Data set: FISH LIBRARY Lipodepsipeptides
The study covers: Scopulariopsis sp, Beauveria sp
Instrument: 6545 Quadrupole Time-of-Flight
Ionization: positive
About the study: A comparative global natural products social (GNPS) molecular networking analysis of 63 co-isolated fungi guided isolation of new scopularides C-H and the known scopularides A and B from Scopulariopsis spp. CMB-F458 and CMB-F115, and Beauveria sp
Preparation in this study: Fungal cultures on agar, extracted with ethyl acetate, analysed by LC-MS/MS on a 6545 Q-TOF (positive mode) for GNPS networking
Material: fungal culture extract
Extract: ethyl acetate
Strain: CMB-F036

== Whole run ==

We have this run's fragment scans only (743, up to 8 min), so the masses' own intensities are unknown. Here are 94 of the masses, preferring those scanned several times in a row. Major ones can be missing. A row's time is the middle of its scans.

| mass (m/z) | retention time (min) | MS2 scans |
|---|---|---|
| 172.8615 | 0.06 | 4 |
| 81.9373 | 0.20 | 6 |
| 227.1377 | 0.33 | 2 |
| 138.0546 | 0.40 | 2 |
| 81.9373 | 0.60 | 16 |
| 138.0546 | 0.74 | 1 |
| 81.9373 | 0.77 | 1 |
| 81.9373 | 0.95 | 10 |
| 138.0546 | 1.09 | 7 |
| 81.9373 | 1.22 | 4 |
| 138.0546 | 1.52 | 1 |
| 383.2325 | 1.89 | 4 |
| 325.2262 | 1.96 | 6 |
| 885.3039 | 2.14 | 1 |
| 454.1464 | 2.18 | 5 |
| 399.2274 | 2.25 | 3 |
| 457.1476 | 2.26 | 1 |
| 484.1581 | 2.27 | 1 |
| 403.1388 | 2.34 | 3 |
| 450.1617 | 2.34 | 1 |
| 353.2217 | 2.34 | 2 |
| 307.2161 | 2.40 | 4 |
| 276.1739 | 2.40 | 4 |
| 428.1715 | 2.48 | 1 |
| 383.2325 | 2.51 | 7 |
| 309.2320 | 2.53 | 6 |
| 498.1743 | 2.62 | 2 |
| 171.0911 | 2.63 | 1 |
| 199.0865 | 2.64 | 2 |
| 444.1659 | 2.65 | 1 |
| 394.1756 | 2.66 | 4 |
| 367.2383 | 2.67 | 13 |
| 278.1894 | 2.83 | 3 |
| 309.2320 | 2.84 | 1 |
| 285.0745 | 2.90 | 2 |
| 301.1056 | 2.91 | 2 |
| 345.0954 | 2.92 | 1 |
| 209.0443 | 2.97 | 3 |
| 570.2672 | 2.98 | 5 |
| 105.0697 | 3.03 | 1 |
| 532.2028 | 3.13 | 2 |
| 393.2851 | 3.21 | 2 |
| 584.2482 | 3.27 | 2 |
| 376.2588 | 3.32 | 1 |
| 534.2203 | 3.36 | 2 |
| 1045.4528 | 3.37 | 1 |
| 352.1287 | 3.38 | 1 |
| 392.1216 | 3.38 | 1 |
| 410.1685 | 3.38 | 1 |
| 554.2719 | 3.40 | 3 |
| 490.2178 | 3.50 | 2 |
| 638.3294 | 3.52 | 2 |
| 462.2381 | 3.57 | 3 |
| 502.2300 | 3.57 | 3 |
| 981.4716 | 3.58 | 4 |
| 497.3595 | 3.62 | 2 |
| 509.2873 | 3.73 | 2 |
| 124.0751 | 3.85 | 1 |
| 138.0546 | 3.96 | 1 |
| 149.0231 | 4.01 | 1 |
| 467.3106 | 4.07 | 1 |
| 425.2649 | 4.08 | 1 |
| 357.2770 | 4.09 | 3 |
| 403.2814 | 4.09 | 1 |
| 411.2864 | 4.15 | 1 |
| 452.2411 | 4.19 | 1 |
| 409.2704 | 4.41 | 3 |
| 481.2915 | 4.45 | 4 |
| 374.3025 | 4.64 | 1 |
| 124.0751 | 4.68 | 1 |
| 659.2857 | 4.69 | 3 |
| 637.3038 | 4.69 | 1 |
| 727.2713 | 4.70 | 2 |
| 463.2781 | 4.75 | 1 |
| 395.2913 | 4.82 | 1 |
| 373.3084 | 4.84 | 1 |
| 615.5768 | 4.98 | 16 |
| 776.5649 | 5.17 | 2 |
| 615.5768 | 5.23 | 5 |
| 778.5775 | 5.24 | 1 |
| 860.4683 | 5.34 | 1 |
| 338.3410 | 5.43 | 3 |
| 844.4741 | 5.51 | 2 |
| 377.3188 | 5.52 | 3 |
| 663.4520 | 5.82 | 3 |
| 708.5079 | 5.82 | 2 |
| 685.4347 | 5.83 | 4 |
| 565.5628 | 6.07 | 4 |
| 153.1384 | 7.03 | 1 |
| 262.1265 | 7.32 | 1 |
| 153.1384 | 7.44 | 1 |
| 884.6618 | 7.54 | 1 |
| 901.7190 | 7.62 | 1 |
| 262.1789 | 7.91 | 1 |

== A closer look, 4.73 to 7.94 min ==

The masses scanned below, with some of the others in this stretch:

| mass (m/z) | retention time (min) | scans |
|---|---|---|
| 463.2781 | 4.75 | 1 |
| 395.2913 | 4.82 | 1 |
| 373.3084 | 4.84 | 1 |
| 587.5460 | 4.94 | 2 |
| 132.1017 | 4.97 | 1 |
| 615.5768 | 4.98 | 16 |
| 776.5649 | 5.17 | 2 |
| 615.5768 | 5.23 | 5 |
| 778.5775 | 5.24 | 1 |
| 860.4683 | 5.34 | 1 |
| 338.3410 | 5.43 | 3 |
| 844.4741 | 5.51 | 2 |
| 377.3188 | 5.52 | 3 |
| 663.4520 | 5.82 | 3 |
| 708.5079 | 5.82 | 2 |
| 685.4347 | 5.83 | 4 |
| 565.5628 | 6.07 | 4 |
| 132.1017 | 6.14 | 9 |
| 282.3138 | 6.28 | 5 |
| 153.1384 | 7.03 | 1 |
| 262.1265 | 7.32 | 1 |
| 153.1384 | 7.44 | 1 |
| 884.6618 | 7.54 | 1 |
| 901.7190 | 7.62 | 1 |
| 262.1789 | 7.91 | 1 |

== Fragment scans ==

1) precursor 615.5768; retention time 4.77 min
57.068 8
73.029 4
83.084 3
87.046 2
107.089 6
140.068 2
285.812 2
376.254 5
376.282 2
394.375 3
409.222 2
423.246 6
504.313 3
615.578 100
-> Fragments with one fitting formula: 83.084 C6H11+, 73.029 C3H5O2+, 57.068 C4H9+.

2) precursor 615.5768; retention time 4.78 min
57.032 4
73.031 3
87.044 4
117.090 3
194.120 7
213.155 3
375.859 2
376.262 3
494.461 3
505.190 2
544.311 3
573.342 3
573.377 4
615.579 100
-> Fragments with one fitting formula: 87.044 C4H7O2+, 57.032 C3H5O+.

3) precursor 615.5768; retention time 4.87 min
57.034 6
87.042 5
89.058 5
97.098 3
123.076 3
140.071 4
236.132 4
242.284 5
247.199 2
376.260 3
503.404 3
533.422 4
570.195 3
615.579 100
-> Fragments with one fitting formula: 89.058 C4H9O2+, 87.042 C4H7O2+, 57.034 C3H5O+. Commonly read as 89.058 (polyethylene glycol unit), though other structures fit.

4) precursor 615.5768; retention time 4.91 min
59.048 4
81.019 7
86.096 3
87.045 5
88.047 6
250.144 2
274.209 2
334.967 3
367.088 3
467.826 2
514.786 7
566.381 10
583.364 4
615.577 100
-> Fragments with one fitting formula: 87.045 C4H7O2+, 86.096 C5H12N+, 59.048 C3H7O+. Commonly read as 86.096 (leucine or isoleucine immonium), though other structures fit.

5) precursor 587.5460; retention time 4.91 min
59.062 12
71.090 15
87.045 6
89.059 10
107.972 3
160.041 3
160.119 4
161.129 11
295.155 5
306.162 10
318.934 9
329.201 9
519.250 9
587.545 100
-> Fragments with one fitting formula: 89.059 C4H9O2+, 87.045 C4H7O2+, 59.062 C2H7N2+. Commonly read as 89.059 (polyethylene glycol unit), though other structures fit.

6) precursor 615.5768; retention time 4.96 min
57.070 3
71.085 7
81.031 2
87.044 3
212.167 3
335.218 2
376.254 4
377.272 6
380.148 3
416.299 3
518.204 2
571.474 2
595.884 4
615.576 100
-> Fragments with one fitting formula: 87.044 C4H7O2+, 71.085 C5H11+, 57.070 C4H9+.

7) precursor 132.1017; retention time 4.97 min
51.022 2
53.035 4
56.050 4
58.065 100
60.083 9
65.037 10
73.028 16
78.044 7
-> Composition C6H14NO2+; not identified further.
Annotated peaks: 56.050 C3H6N+ (loss of C3H8O2) | 58.065 C3H8N+ (loss of C3H6O2) | 65.037 C5H5+ | 73.028 C3H5O2+ (loss of C3H9N)
Candidates, with the chance of each: Beta-alanine betaine, C[N+](C)(C)CCC(=O)[O-] as [M]+: 26% | Alanine betaine, CC(C(=O)[O-])[N+](C)(C)C as [M+H]+: 6% | (3-hydroxy-2-oxopropyl)-trimethylazanium, C[N+](C)(C)CC(=O)CO as [M]+: 6% | (2-methoxy-2-oxoethyl)-trimethylazanium, COC(=O)C[N+](C)(C)C as [M]+: 4% | not listed: 58%

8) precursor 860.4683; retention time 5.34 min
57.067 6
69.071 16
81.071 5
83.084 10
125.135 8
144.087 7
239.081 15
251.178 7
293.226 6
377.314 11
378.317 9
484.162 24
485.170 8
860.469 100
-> Fragments with one fitting formula: 83.084 C6H11+, 81.071 C6H9+, 69.071 C5H9+.

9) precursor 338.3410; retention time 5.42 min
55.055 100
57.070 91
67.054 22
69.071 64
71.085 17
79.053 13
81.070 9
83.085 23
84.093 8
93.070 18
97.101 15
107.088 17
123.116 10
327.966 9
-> Composition C22H44NO+; not identified further. Class: Fatty Acyls.
Annotated peaks: 55.055 C4H7+ | 57.070 C4H9+ | 67.054 C5H7+ | 69.071 C5H9+ | 71.085 C5H11+ | 79.053 C6H7+ | 81.070 C6H9+ | 83.085 C6H11+ | 93.070 C7H9+ | 97.101 C7H13+ | 123.116 C9H15+

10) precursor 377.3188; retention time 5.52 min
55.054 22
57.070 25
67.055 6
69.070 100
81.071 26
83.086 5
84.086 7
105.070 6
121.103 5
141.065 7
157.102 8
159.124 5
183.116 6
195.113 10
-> Composition C28H41+; not identified further. Class: Steroids and steroid derivatives.
Annotated peaks: 55.054 C4H7+ | 57.070 C4H9+ | 67.055 C5H7+ | 69.070 C5H9+ | 81.071 C6H9+ | 83.086 C6H11+ | 105.070 C8H9+ | 121.103 C9H13+ | 157.102 C12H13+ | 183.116 C14H15+ (loss of C14H26)

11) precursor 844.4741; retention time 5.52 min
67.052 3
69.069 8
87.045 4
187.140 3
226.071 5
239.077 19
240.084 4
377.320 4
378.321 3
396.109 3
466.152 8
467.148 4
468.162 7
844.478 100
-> Fragments with one fitting formula: 87.045 C4H7O2+, 69.069 C5H9+.

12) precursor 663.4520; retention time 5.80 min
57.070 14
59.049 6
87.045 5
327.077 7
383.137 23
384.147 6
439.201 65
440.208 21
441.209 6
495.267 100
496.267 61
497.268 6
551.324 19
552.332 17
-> Level 3: C42H63O4P | [M+H]+ | Tris(2,4-di-tert-butylphenyl)phosphate or isomer | c1c(C(C)(C)C)ccc(OP(=O)(Oc2ccc(C(C)(C)C)cc2C(C)(C)C)Oc2ccc(C(C)(C)C)cc2C(C)(C)C)c1C(C)(C)C. Belongs to Organic phosphoric acids and derivatives.
Annotated peaks: 383.137 C22H24O4P+ | 439.201 C26H32O4P+ | 495.267 C30H40O4P+ (loss of C12H24) | 551.324 C34H48O4P+ (loss of C8H16)

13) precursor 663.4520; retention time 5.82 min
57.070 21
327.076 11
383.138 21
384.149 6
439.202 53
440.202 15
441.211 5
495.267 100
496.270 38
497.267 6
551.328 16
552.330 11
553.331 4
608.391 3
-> Formula C42H63O4P, ion [M+H]+. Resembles Tris(2,4-di-tert-butylphenyl)phosphate (CC(C)(C)c1ccc(OP(=O)(Oc2ccc(C(C)(C)C)cc2C(C)(C)C)Oc2ccc(C(C)(C)C)cc2C(C)(C)C)c(C(C)(C)C)c1) but not peak for peak; possibly an isomer. Class: Organic phosphoric acids and derivatives.
Annotated peaks: 383.138 C22H24O4P+ | 439.202 C26H32O4P+ | 495.267 C30H40O4P+ (loss of C12H24) | 551.328 C34H48O4P+ (loss of C8H16)

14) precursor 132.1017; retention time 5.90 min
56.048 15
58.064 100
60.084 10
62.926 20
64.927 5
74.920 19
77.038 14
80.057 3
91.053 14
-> Composition C6H14NO2+; not identified further.
Annotated peaks: 56.048 C3H6N+ (loss of C3H8O2) | 58.064 C3H8N+ (loss of C3H6O2)
Candidates, with the chance of each: Beta-alanine betaine, C[N+](C)(C)CCC(=O)[O-] as [M]+: 26% | Alanine betaine, CC(C(=O)[O-])[N+](C)(C)C as [M+H]+: 6% | (3-hydroxy-2-oxopropyl)-trimethylazanium, C[N+](C)(C)CC(=O)CO as [M]+: 6% | (2-methoxy-2-oxoethyl)-trimethylazanium, COC(=O)C[N+](C)(C)C as [M]+: 4% | not listed: 58%

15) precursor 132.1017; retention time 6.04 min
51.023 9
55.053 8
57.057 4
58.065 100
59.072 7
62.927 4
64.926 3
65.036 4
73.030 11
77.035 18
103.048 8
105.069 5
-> Composition C6H14NO2+; not identified further.
Annotated peaks: 51.023 C4H3+ | 55.053 C4H7+ (loss of C2H7NO2) | 58.065 C3H8N+ (loss of C3H6O2)
Candidates, with the chance of each: Beta-alanine betaine, C[N+](C)(C)CCC(=O)[O-] as [M]+: 26% | Alanine betaine, CC(C(=O)[O-])[N+](C)(C)C as [M+H]+: 6% | (3-hydroxy-2-oxopropyl)-trimethylazanium, C[N+](C)(C)CC(=O)CO as [M]+: 6% | (2-methoxy-2-oxoethyl)-trimethylazanium, COC(=O)C[N+](C)(C)C as [M]+: 4% | not listed: 58%

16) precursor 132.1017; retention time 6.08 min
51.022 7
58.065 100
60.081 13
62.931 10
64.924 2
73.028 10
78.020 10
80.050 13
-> Composition C6H14NO2+; not identified further.
Annotated peaks: 51.022 C4H3+ | 58.065 C3H8N+ (loss of C3H6O2) | 60.081 C3H10N+ (loss of C3H4O2) | 73.028 C3H5O2+ (loss of C3H9N) | 80.050 C5H6N+
Candidates, with the chance of each: Beta-alanine betaine, C[N+](C)(C)CCC(=O)[O-] as [M]+: 26% | Alanine betaine, CC(C(=O)[O-])[N+](C)(C)C as [M+H]+: 6% | (3-hydroxy-2-oxopropyl)-trimethylazanium, C[N+](C)(C)CC(=O)CO as [M]+: 6% | (2-methoxy-2-oxoethyl)-trimethylazanium, COC(=O)C[N+](C)(C)C as [M]+: 4% | not listed: 58%

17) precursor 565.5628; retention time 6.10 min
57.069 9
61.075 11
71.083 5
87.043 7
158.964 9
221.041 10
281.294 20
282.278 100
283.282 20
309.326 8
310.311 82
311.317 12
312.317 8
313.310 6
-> [M+H]+ of C36H72N2O2; probably N-[2-(hexadecanoylamino)ethyl]octadecanamide, CCCCCCCCCCCCCCCCCC(=O)NCCNC(=O)CCCCCCCCCCCCCCC or a near isomer.
Annotated peaks: 57.069 C4H9+ | 61.075 C2H9N2+ | 71.083 C5H11+ | 87.043 C4H7O2+ | 281.294 C18H37N2+ | 282.278 C18H36NO+ | 309.326 C20H41N2+ | 310.311 C20H40NO+ | 313.310 C20H41O2+

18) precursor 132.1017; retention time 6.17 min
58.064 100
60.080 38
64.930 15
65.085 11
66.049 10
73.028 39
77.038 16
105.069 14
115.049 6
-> Composition C6H14NO2+; not identified further.
Annotated peaks: 58.064 C3H8N+ (loss of C3H6O2) | 60.080 C3H10N+ (loss of C3H4O2) | 73.028 C3H5O2+ (loss of C3H9N)
Candidates, with the chance of each: Beta-alanine betaine, C[N+](C)(C)CCC(=O)[O-] as [M]+: 26% | Alanine betaine, CC(C(=O)[O-])[N+](C)(C)C as [M+H]+: 6% | (3-hydroxy-2-oxopropyl)-trimethylazanium, C[N+](C)(C)CC(=O)CO as [M]+: 6% | (2-methoxy-2-oxoethyl)-trimethylazanium, COC(=O)C[N+](C)(C)C as [M]+: 4% | not listed: 58%

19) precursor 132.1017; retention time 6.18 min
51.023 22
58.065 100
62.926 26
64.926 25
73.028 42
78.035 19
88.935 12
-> Composition C6H14NO2+; not identified further.
Annotated peaks: 51.023 C4H3+ | 58.065 C3H8N+ (loss of C3H6O2) | 73.028 C3H5O2+ (loss of C3H9N)
Candidates, with the chance of each: Beta-alanine betaine, C[N+](C)(C)CCC(=O)[O-] as [M]+: 26% | Alanine betaine, CC(C(=O)[O-])[N+](C)(C)C as [M+H]+: 6% | (3-hydroxy-2-oxopropyl)-trimethylazanium, C[N+](C)(C)CC(=O)CO as [M]+: 6% | (2-methoxy-2-oxoethyl)-trimethylazanium, COC(=O)C[N+](C)(C)C as [M]+: 4% | not listed: 58%

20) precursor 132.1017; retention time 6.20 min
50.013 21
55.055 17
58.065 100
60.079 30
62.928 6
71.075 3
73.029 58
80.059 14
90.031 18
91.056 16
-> Composition C6H14NO2+; not identified further.
Annotated peaks: 55.055 C4H7+ (loss of C2H7NO2) | 58.065 C3H8N+ (loss of C3H6O2) | 60.079 C3H10N+ (loss of C3H4O2) | 73.029 C3H5O2+ (loss of C3H9N)
Candidates, with the chance of each: (2-hydroxy-3-oxopropyl)-trimethylazanium, C[N+](C)(C)CC(O)C=O as [M]+: 13% | Beta-alanine betaine, C[N+](C)(C)CCC(=O)[O-] as [M]+: 12% | not listed: 75%

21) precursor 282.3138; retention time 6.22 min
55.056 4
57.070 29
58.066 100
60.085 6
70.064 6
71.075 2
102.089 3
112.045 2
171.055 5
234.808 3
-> Composition C19H40N+; not identified further.
Annotated peaks: 57.070 C4H9+ | 58.066 C3H8N+ | 70.064 C4H8N+

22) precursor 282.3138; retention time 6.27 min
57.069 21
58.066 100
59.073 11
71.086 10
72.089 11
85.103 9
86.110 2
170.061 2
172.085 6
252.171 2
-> Composition C19H40N+; not identified further.
Annotated peaks: 57.069 C4H9+ | 58.066 C3H8N+ | 71.086 C5H11+

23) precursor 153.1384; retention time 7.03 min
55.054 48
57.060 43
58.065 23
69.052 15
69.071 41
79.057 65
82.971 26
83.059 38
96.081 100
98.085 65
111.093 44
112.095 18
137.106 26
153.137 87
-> Composition C9H17N2+; not identified further.
Annotated peaks: 55.054 C4H7+ (loss of C5H10N2) | 58.065 C3H8N+ (loss of C6H9N) | 69.071 C5H9+ (loss of C4H8N2) | 83.059 C4H7N2+ (loss of C5H10) | 96.081 C6H10N+ (loss of C3H7N) | 111.093 C6H11N2+ (loss of C3H6) | 137.106 C8H13N2+ (loss of CH4) | 153.137 C9H17N2+ precursor

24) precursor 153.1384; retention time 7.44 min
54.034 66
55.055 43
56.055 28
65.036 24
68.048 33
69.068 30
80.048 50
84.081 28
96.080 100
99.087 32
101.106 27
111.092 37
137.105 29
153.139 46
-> Composition C9H17N2+; not identified further.
Annotated peaks: 54.034 C3H4N+ (loss of C6H13N) | 55.055 C4H7+ (loss of C5H10N2) | 68.048 C4H6N+ (loss of C5H11N) | 69.068 C5H9+ (loss of C4H8N2) | 80.048 C5H6N+ (loss of C4H11N) | 84.081 C5H10N+ (loss of C4H7N) | 96.080 C6H10N+ (loss of C3H7N) | 101.106 C5H13N2+ (loss of C4H4) | 111.092 C6H11N2+ (loss of C3H6) | 153.139 C9H17N2+ precursor

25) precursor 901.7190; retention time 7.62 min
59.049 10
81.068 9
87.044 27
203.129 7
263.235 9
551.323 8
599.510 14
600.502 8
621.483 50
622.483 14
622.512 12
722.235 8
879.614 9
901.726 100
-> Tentative composition C59H97O6+.
Annotated peaks: 59.049 C3H7O+ | 87.044 C4H7O2+ | 203.129 C10H19O4+ | 263.235 C18H31O+ | 599.510 C43H67O+ | 621.483 C41H65O4+ | 901.726 C59H97O6+ precursor

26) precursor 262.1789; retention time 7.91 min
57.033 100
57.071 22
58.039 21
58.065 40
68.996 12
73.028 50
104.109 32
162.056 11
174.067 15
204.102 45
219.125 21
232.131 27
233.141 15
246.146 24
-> Ion C16H24NO2+, likely [M+H]+ of C16H23NO2; structure open.
Annotated peaks: 57.033 C3H5O+ | 57.071 C4H9+ | 58.065 C3H8N+ | 68.996 C3HO2+ (loss of C13H23N) | 73.028 C3H5O2+ (loss of C13H19N) | 104.109 C5H14NO+ (loss of C11H10O) | 162.056 C9H8NO2+ (loss of C7H16) | 204.102 C12H14NO2+ (loss of C4H10) | 232.131 C14H18NO2+ (loss of C2H6) | 246.146 C15H20NO2+ (loss of CH4)

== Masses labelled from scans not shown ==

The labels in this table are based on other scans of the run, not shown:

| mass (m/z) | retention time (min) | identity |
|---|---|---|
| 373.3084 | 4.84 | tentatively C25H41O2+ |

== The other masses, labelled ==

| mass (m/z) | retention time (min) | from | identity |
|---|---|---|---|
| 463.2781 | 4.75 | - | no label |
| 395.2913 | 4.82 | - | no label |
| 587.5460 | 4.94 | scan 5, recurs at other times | no label (perhaps background, or a peak's tail) |
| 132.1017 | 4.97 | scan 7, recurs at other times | C6H14NO2+ (perhaps background, or a peak's tail) |
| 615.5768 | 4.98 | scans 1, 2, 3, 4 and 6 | no label |
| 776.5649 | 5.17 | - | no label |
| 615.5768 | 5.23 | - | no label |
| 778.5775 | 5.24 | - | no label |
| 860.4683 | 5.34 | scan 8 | no label |
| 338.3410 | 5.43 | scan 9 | C22H44NO+ |
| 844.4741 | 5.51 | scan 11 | no label |
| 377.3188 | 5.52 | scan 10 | C28H41+ |
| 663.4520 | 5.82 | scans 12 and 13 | tentatively Tris(2,4-di-tert-butylphenyl)phosphate or an isomer, C42H63O4P [M+H]+, usually a lab contaminant |
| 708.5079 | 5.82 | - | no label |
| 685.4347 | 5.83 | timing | probably [M+Na]+ of the molecule that gives 663.4520 (tentatively Tris(2,4-di-tert-butylphenyl)phosphate or an isomer), usually a lab contaminant |
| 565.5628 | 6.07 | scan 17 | likely N-[2-(hexadecanoylamino)ethyl]octadecanamide or an isomer, C36H72N2O2 [M+H]+, usually a lab contaminant |
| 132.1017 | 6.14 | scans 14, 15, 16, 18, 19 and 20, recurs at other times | C6H14NO2+ (perhaps background, or a peak's tail) |
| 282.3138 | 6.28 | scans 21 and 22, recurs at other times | C19H40N+ (perhaps background, or a peak's tail) |
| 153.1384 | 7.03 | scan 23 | C9H17N2+ |
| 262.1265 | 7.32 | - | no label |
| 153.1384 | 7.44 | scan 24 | C9H17N2+ |
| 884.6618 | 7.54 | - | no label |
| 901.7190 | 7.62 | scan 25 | tentatively C59H97O6+ |
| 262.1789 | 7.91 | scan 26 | probably C16H23NO2 [M+H]+ |

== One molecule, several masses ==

- At 5.82 min, 2 masses probably come from one molecule, tentatively Tris(2,4-di-tert-butylphenyl)phosphate or an isomer (C42H63O4P), usually a lab contaminant: 663.4520 [M+H]+ and 685.4347 [M+Na]+.